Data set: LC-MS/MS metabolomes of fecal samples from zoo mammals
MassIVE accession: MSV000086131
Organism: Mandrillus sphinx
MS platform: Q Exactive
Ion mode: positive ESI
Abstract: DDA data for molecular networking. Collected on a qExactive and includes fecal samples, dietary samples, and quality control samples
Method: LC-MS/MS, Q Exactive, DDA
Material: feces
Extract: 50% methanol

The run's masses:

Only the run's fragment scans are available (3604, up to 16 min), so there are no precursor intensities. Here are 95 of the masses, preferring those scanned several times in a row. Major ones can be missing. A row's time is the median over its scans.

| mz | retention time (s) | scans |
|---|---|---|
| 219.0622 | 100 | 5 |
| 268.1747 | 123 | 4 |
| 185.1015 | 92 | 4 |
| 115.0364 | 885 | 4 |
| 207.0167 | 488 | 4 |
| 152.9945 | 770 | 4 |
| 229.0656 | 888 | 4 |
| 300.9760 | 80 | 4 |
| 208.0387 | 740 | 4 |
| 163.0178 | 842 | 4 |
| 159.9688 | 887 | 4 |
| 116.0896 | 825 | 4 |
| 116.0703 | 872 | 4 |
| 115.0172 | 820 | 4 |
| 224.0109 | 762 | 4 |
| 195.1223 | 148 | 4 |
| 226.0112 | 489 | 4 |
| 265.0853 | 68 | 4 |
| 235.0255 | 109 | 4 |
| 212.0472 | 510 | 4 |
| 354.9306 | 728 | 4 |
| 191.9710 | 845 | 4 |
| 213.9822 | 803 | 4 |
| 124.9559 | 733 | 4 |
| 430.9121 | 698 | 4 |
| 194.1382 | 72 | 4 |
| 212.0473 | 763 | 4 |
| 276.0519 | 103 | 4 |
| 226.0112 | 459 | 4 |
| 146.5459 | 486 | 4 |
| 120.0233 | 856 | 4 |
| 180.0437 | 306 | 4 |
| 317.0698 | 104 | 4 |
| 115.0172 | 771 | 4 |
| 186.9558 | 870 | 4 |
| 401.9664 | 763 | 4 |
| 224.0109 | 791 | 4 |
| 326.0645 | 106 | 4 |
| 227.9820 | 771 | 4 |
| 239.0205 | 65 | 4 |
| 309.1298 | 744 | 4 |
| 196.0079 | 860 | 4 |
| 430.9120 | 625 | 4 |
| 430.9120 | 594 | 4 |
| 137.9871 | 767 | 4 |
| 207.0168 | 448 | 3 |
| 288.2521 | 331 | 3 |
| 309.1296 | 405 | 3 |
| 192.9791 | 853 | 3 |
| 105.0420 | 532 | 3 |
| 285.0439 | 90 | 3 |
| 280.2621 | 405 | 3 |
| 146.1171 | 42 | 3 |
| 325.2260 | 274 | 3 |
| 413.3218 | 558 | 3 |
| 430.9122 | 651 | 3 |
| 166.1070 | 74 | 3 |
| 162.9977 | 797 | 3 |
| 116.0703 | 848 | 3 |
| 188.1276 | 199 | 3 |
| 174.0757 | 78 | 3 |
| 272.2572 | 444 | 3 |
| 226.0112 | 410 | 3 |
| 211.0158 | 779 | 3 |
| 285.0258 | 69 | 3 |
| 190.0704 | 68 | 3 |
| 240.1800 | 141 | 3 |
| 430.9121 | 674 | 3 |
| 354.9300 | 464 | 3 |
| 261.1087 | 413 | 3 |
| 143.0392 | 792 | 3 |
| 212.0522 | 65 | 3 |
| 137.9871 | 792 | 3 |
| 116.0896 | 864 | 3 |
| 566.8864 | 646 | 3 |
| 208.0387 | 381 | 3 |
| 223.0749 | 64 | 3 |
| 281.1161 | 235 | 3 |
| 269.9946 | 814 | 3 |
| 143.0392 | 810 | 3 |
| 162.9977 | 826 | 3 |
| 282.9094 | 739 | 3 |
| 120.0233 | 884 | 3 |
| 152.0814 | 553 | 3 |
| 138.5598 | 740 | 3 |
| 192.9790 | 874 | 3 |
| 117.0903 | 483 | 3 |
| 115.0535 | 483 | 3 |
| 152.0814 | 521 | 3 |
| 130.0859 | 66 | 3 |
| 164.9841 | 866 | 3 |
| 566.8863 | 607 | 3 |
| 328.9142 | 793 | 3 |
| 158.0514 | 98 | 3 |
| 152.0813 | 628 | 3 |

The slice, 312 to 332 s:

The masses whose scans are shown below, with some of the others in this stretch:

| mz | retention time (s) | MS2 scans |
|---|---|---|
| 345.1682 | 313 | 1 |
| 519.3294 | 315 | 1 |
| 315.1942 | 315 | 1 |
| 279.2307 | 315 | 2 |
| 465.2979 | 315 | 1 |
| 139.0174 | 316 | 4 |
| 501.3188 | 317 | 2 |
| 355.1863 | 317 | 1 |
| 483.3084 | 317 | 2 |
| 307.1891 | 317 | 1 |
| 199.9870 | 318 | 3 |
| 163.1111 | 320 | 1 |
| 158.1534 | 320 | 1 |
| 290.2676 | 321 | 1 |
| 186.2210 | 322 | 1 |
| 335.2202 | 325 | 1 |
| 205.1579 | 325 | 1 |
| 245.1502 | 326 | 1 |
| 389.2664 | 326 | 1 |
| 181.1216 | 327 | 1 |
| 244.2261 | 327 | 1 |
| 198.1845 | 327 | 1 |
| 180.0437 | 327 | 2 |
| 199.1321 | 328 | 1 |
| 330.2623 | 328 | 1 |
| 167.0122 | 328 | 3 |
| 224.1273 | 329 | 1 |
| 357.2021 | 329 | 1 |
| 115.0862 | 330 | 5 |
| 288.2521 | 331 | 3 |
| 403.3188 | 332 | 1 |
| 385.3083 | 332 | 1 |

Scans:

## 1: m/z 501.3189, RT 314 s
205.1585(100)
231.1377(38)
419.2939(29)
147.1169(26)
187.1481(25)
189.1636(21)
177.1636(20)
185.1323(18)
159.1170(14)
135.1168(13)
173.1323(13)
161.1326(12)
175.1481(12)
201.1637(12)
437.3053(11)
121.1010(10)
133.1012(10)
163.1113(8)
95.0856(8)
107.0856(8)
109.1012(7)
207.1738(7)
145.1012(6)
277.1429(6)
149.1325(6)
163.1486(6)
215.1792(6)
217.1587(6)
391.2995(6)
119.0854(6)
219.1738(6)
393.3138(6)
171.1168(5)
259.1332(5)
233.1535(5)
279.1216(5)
Ion formula C30H45O6+; adduct and structure open. Likely class: Prenol lipids.
Peak formulas, by exact mass:
- 437.3053 = C29H41O3+ (loss of CH2O2 + H2O)
- 419.2939 = C29H39O2+
- 393.3138 = C28H41O+
- 391.2995 = C28H39O+
- 279.1216 = C15H19O5+
- 277.1429 = C16H21O4+
- 259.1332 = C16H19O3+
- 233.1535 = C15H21O2+
- 231.1377 = C15H19O2+
- 219.1738 = C15H23O+
- 217.1587 = C15H21O+
- 215.1792 = C16H23+
- 207.1738 = C14H23O+
- 205.1585 = C14H21O+
- 201.1637 = C15H21+
- 189.1636 = C14H21+
- 187.1481 = C14H19+
- 185.1323 = C14H17+
- 177.1636 = C13H21+
- 175.1481 = C13H19+
- 173.1323 = C13H17+
- 171.1168 = C13H15+
- 163.1486 = C12H19+
- 163.1113 = C11H15O+
- 161.1326 = C12H17+
- 159.1170 = C12H15+
- 149.1325 = C11H17+
- 147.1169 = C11H15+
- 145.1012 = C11H13+
- 135.1168 = C10H15+
- 133.1012 = C10H13+
- 121.1010 = C9H13+
- 119.0854 = C9H11+
- 109.1012 = C8H13+
- 107.0856 = C8H11+
- 95.0856 = C7H11+

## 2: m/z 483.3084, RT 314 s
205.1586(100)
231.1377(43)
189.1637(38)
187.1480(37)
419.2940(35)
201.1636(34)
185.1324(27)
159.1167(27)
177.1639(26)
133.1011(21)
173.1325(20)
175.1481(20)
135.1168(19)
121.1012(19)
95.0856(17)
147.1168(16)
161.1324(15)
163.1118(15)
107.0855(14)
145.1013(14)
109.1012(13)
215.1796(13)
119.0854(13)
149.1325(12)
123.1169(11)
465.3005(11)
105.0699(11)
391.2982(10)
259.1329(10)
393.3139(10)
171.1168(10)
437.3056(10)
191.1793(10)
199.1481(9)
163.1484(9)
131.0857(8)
Ion formula C30H43O5+; adduct and structure open. Likely class: Prenol lipids.
Peak formulas, by exact mass:
- 465.3005 = C30H41O4+ (loss of H2O)
- 437.3056 = C29H41O3+ (loss of CH2O2)
- 419.2940 = C29H39O2+ (loss of CH2O2 + H2O)
- 393.3139 = C28H41O+ (loss of C2H2O4)
- 391.2982 = C28H39O+ (loss of C2H4O4)
- 259.1329 = C16H19O3+
- 231.1377 = C15H19O2+
- 215.1796 = C16H23+
- 205.1586 = C14H21O+
- 201.1636 = C15H21+
- 199.1481 = C15H19+
- 191.1793 = C14H23+
- 189.1637 = C14H21+
- 187.1480 = C14H19+
- 185.1324 = C14H17+
- 177.1639 = C13H21+
- 175.1481 = C13H19+
- 173.1325 = C13H17+
- 171.1168 = C13H15+
- 163.1484 = C12H19+
- 163.1118 = C11H15O+
- 161.1324 = C12H17+
- 159.1167 = C12H15+
- 149.1325 = C11H17+
- 147.1168 = C11H15+
- 145.1013 = C11H13+
- 135.1168 = C10H15+
- 133.1011 = C10H13+
- 131.0857 = C10H11+
- 123.1169 = C9H15+
- 121.1012 = C9H13+
- 119.0854 = C9H11+
- 109.1012 = C8H13+
- 107.0855 = C8H11+
- 105.0699 = C8H9+
- 95.0856 = C7H11+

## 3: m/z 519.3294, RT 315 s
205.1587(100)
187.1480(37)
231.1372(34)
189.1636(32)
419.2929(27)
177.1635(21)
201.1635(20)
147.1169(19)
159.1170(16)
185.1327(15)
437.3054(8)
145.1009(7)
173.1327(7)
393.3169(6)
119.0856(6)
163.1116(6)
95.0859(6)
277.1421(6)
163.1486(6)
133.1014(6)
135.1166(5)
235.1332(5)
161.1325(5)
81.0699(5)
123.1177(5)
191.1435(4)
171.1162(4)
Ion C30H47O7+, likely [M+H]+ of C30H46O7; structure open. Likely class: Prenol lipids.
Peak formulas, by exact mass:
- 437.3054 = C29H41O3+
- 419.2929 = C29H39O2+
- 235.1332 = C14H19O3+
- 231.1372 = C15H19O2+
- 205.1587 = C14H21O+
- 201.1635 = C15H21+
- 191.1435 = C13H19O+
- 189.1636 = C14H21+
- 187.1480 = C14H19+
- 185.1327 = C14H17+
- 177.1635 = C13H21+
- 173.1327 = C13H17+
- 171.1162 = C13H15+
- 163.1486 = C12H19+
- 163.1116 = C11H15O+
- 161.1325 = C12H17+
- 159.1170 = C12H15+
- 147.1169 = C11H15+
- 145.1009 = C11H13+
- 135.1166 = C10H15+
- 133.1014 = C10H13+
- 123.1177 = C9H15+
- 119.0856 = C9H11+
- 95.0859 = C7H11+
- 81.0699 = C6H9+

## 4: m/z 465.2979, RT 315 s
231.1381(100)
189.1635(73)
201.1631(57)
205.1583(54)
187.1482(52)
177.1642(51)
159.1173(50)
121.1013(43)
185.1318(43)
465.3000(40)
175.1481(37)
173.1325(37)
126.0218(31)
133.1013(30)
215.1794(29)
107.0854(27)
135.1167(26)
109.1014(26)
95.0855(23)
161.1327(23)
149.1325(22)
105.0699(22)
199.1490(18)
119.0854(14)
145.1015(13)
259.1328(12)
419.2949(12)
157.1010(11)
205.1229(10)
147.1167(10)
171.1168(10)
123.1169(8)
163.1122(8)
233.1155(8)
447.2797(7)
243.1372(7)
Ion formula C30H41O4+; adduct and structure open.
Peak formulas, by exact mass:
- 465.3000 = C30H41O4+ precursor
- 419.2949 = C29H39O2+ (loss of CH2O2)
- 259.1328 = C16H19O3+
- 243.1372 = C16H19O2+
- 231.1381 = C15H19O2+
- 215.1794 = C16H23+
- 205.1583 = C14H21O+
- 205.1229 = C13H17O2+
- 201.1631 = C15H21+
- 199.1490 = C15H19+
- 189.1635 = C14H21+
- 187.1482 = C14H19+
- 185.1318 = C14H17+
- 177.1642 = C13H21+
- 175.1481 = C13H19+
- 173.1325 = C13H17+
- 171.1168 = C13H15+
- 163.1122 = C11H15O+
- 161.1327 = C12H17+
- 159.1173 = C12H15+
- 157.1010 = C12H13+
- 149.1325 = C11H17+
- 147.1167 = C11H15+
- 145.1015 = C11H13+
- 135.1167 = C10H15+
- 133.1013 = C10H13+
- 123.1169 = C9H15+
- 121.1013 = C9H13+
- 119.0854 = C9H11+
- 109.1014 = C8H13+
- 107.0854 = C8H11+
- 105.0699 = C8H9+
- 95.0855 = C7H11+

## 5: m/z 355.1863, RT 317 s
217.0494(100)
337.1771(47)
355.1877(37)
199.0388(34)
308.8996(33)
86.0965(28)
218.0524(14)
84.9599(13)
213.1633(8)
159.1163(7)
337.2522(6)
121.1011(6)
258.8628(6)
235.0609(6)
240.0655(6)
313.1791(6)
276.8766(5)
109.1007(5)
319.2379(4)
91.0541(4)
Neutral losses: H2O to 337.1771. Small ions: 159.1163 C12H15+, 121.1011 C9H13+, 86.0965 C5H12N+. Possible markers: 86.0965 (leucine or isoleucine immonium). No formula scored well. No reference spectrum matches.

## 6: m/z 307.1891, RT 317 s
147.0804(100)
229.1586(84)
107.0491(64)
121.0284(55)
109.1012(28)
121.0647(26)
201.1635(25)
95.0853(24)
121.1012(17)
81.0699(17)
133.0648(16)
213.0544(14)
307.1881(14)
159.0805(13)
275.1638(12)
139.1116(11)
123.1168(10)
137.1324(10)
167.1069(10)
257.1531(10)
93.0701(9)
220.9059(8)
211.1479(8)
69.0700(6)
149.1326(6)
Ion formula C18H27O4+; adduct and structure open.
Peak formulas, by exact mass:
- 307.1881 = C18H27O4+ precursor
- 275.1638 = C17H23O3+ (loss of CH4O)
- 257.1531 = C17H21O2+
- 229.1586 = C16H21O+ (loss of C2H6O3)
- 211.1479 = C16H19+
- 201.1635 = C15H21+
- 167.1069 = C10H15O2+
- 159.0805 = C11H11O+
- 149.1326 = C11H17+
- 147.0804 = C10H11O+
- 139.1116 = C9H15O+
- 137.1324 = C10H17+
- 133.0648 = C9H9O+
- 123.1168 = C9H15+
- 121.1012 = C9H13+
- 121.0647 = C8H9O+
- 121.0284 = C7H5O2+
- 109.1012 = C8H13+
- 107.0491 = C7H7O+
- 95.0853 = C7H11+
- 93.0701 = C7H9+
- 81.0699 = C6H9+
- 69.0700 = C5H9+

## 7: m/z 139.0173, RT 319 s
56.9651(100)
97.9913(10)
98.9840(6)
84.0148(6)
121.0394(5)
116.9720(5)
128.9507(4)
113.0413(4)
Likely calcium adduct ion: CaC4H7N2O+.

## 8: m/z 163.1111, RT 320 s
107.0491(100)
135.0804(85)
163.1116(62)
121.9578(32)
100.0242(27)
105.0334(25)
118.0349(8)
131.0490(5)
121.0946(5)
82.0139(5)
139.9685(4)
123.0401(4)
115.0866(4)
Ion formula probably C11H15O+.
Peak formulas, by exact mass:
- 163.1116 = C11H15O+ precursor
- 135.0804 = C9H11O+ (loss of C2H4)
- 107.0491 = C7H7O+ (loss of C4H8)
- 105.0334 = C7H5O+ (loss of C4H10)

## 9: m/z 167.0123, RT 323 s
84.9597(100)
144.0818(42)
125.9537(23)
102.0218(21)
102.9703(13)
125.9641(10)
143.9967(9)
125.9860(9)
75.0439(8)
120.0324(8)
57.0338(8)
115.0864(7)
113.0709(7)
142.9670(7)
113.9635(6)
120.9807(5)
Likely calcium adduct ion: CaC5H7N2O2+.

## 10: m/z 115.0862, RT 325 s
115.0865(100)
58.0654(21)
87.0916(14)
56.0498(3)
[M+H]+ of C5H10N2O; best candidate, uncertain: 1,3-Dimethyl-2-imidazolidinone, CN1CCN(C)C1=O.
Peak formulas, by exact mass:
- 115.0865 = C5H11N2O+ precursor
- 87.0916 = C4H11N2+ (loss of CO)
- 58.0654 = C3H8N+ (loss of C2H3NO)
- 56.0498 = C3H6N+ (loss of C2H5NO)
Candidates for C5H10N2O [M+H]+, with the chance of each:
- 1,3-Dimethyl-2-imidazolidinone, CN1CCN(C)C1=O: 68%
- 1-methylpiperazin-2-one, CN1CCNCC1=O: 7%
- something else: 25%

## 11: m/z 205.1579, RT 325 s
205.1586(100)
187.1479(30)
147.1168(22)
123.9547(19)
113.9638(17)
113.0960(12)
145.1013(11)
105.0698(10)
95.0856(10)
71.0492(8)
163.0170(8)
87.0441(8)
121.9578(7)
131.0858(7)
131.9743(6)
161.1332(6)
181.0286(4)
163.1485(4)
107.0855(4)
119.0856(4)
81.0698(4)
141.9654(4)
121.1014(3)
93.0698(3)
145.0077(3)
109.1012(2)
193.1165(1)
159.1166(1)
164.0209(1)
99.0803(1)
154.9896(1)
Ion formula C14H21O+; adduct and structure open.
Peak formulas, by exact mass:
- 205.1586 = C14H21O+ precursor
- 187.1479 = C14H19+ (loss of H2O)
- 163.1485 = C12H19+ (loss of C2H2O)
- 161.1332 = C12H17+ (loss of C2H4O)
- 159.1166 = C12H15+ (loss of C2H6O)
- 147.1168 = C11H15+ (loss of C3H6O)
- 145.1013 = C11H13+ (loss of C3H8O)
- 131.0858 = C10H11+ (loss of C4H10O)
- 121.1014 = C9H13+ (loss of C5H8O)
- 119.0856 = C9H11+ (loss of C5H10O)
- 113.0960 = C7H13O+ (loss of C7H8)
- 109.1012 = C8H13+ (loss of C6H8O)
- 107.0855 = C8H11+ (loss of C6H10O)
- 105.0698 = C8H9+
- 99.0803 = C6H11O+
- 95.0856 = C7H11+
- 93.0698 = C7H9+
- 81.0698 = C6H9+
- 71.0492 = C4H7O+

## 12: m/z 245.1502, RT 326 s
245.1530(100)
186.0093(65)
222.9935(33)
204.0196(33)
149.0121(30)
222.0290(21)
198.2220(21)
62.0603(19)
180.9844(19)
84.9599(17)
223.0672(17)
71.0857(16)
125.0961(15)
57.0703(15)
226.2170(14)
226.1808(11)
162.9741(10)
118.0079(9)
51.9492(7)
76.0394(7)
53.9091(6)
Small ions: 125.0961 C8H13O+, 76.0394 C2H6NO2+, 71.0857 C5H11+, 62.0603 C2H8NO+, 57.0703 C4H9+. No formula scored well. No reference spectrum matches.

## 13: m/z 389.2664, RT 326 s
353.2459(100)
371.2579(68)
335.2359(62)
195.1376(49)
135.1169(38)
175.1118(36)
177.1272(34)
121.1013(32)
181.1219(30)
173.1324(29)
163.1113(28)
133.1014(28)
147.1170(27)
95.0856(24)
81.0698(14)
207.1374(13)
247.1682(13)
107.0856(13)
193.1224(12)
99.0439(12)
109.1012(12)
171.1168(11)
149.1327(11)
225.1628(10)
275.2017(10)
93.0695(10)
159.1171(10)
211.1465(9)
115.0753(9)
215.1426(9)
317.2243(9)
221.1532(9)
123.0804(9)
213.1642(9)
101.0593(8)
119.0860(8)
Neutral losses: H2O to 371.2579, 2 H2O to 353.2459, 3 H2O to 335.2359. Small ions: 173.1324 C13H17+, 171.1168 C13H15+, 163.1113 C11H15O+, 159.1171 C12H15+, 149.1327 C11H17+, 147.1170 C11H15+, 135.1169 C10H15+, 133.1014 C10H13+, 123.0804 C8H11O+, 121.1013 C9H13+, 119.0860 C9H11+, 115.0753 C6H11O2+, 109.1012 C8H13+, 107.0856 C8H11+, 101.0593 C5H9O2+, 99.0439 C5H7O2+, 95.0856 C7H11+, 93.0695 C7H9+, 81.0698 C6H9+. No formula scored well. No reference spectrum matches.

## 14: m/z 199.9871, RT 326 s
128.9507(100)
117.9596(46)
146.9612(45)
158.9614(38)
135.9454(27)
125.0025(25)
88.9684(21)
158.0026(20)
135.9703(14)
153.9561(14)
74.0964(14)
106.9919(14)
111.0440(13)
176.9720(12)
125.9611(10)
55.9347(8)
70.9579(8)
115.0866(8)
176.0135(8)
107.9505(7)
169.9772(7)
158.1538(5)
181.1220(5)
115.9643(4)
Likely inorganic or metal-containing ion.

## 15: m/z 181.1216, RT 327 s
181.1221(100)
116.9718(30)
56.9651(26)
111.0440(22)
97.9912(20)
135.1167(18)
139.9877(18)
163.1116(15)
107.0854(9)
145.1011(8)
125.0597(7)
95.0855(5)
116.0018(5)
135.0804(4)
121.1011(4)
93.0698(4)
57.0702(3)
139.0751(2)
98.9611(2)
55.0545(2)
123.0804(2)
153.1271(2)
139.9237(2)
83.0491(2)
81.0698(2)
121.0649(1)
Ion formula C11H17O2+; adduct and structure open.

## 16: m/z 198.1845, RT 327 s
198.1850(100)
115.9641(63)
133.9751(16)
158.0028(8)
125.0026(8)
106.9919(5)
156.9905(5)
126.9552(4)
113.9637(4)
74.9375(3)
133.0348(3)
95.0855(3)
Ion formula probably C12H24NO+. A better scan would help confirm this.

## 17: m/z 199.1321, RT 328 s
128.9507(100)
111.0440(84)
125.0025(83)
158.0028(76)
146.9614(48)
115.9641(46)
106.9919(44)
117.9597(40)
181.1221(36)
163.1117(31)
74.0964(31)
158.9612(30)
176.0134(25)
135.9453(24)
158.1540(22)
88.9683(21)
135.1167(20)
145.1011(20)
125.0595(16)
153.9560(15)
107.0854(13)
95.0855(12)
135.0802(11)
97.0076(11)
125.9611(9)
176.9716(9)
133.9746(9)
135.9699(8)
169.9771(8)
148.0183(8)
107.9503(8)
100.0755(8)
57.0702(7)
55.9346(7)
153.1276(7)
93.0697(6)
Ion C11H19O3+, likely [M+H]+ of C11H18O3; structure open. Much of the strong signal is not assigned to this ion.

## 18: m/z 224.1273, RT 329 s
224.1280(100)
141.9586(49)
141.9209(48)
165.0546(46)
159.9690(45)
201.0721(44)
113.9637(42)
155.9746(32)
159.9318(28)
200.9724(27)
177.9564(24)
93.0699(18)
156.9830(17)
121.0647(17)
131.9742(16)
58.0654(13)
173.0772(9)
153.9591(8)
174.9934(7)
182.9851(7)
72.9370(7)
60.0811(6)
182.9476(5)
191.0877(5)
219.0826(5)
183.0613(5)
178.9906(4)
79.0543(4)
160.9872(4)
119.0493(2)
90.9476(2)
Ion formula probably C12H18NO3+. This spectrum alone may not be enough to confirm it. Much of the strong signal is not assigned to this ion.

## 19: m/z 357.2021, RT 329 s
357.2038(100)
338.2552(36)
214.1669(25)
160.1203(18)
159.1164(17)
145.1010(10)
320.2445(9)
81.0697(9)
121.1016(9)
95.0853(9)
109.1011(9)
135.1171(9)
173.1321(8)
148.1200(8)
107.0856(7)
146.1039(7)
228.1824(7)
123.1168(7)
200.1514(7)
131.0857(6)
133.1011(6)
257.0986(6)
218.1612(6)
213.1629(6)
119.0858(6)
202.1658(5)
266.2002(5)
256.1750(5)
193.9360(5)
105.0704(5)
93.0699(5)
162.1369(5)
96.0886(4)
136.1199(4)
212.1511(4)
Ion formula probably C20H30NaO4+.

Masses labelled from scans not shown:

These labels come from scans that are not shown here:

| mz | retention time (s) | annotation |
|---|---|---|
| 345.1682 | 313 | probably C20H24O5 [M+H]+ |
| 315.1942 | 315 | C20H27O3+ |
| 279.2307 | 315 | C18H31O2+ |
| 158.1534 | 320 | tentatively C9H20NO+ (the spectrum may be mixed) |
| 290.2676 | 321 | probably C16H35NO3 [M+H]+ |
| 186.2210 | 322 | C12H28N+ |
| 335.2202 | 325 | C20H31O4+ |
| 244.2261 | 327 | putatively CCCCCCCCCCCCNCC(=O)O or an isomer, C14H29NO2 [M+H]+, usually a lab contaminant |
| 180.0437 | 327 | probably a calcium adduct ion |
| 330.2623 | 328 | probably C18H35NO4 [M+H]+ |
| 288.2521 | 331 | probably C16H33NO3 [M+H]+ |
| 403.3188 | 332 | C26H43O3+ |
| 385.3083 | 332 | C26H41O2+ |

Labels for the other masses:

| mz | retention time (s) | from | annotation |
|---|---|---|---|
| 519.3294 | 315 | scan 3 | probably C30H46O7 [M+H]+ |
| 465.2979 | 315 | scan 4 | C30H41O4+ |
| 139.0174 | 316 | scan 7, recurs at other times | probably a calcium adduct ion (perhaps background, or a peak's tail) |
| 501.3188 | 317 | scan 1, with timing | probably [M+H-H2O]+ of the molecule that gives 519.3294 (C30H46O7) |
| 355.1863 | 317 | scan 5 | unlabelled |
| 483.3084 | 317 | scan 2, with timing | probably [M+H-2H2O]+ of the molecule that gives 519.3294 (C30H46O7) |
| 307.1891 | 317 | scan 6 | C18H27O4+ |
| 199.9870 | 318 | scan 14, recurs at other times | probably an inorganic or metal-containing ion (perhaps background, or a peak's tail) |
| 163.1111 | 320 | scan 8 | tentatively C11H15O+ |
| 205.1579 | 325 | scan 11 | C14H21O+ |
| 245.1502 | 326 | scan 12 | unlabelled |
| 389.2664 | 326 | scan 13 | unlabelled |
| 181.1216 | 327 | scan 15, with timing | probably [M+H-H2O]+ of the molecule that gives 199.1321 (C11H18O3) |
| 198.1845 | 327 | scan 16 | tentatively C12H24NO+ |
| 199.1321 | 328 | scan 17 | probably C11H18O3 [M+H]+ (the spectrum may be mixed) |
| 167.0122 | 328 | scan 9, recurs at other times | probably a calcium adduct ion (perhaps background, or a peak's tail) |
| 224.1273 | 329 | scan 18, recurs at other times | tentatively C12H18NO3+ (the spectrum may be mixed) (perhaps background, or a peak's tail) |
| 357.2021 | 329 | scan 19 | tentatively C20H30NaO4+ |
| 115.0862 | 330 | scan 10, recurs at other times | tentatively 1,3-Dimethyl-2-imidazolidinone, C5H10N2O [M+H]+ (perhaps background, or a peak's tail) |

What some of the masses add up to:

- At 315 s, 3 masses probably come from one molecule, C30H46O7: 519.3294 [M+H]+, 501.3188 [M+H-H2O]+ and 483.3084 [M+H-2H2O]+.
- At 328 s, 2 masses probably come from one molecule, C11H18O3: 199.1321 [M+H]+ and 181.1216 [M+H-H2O]+.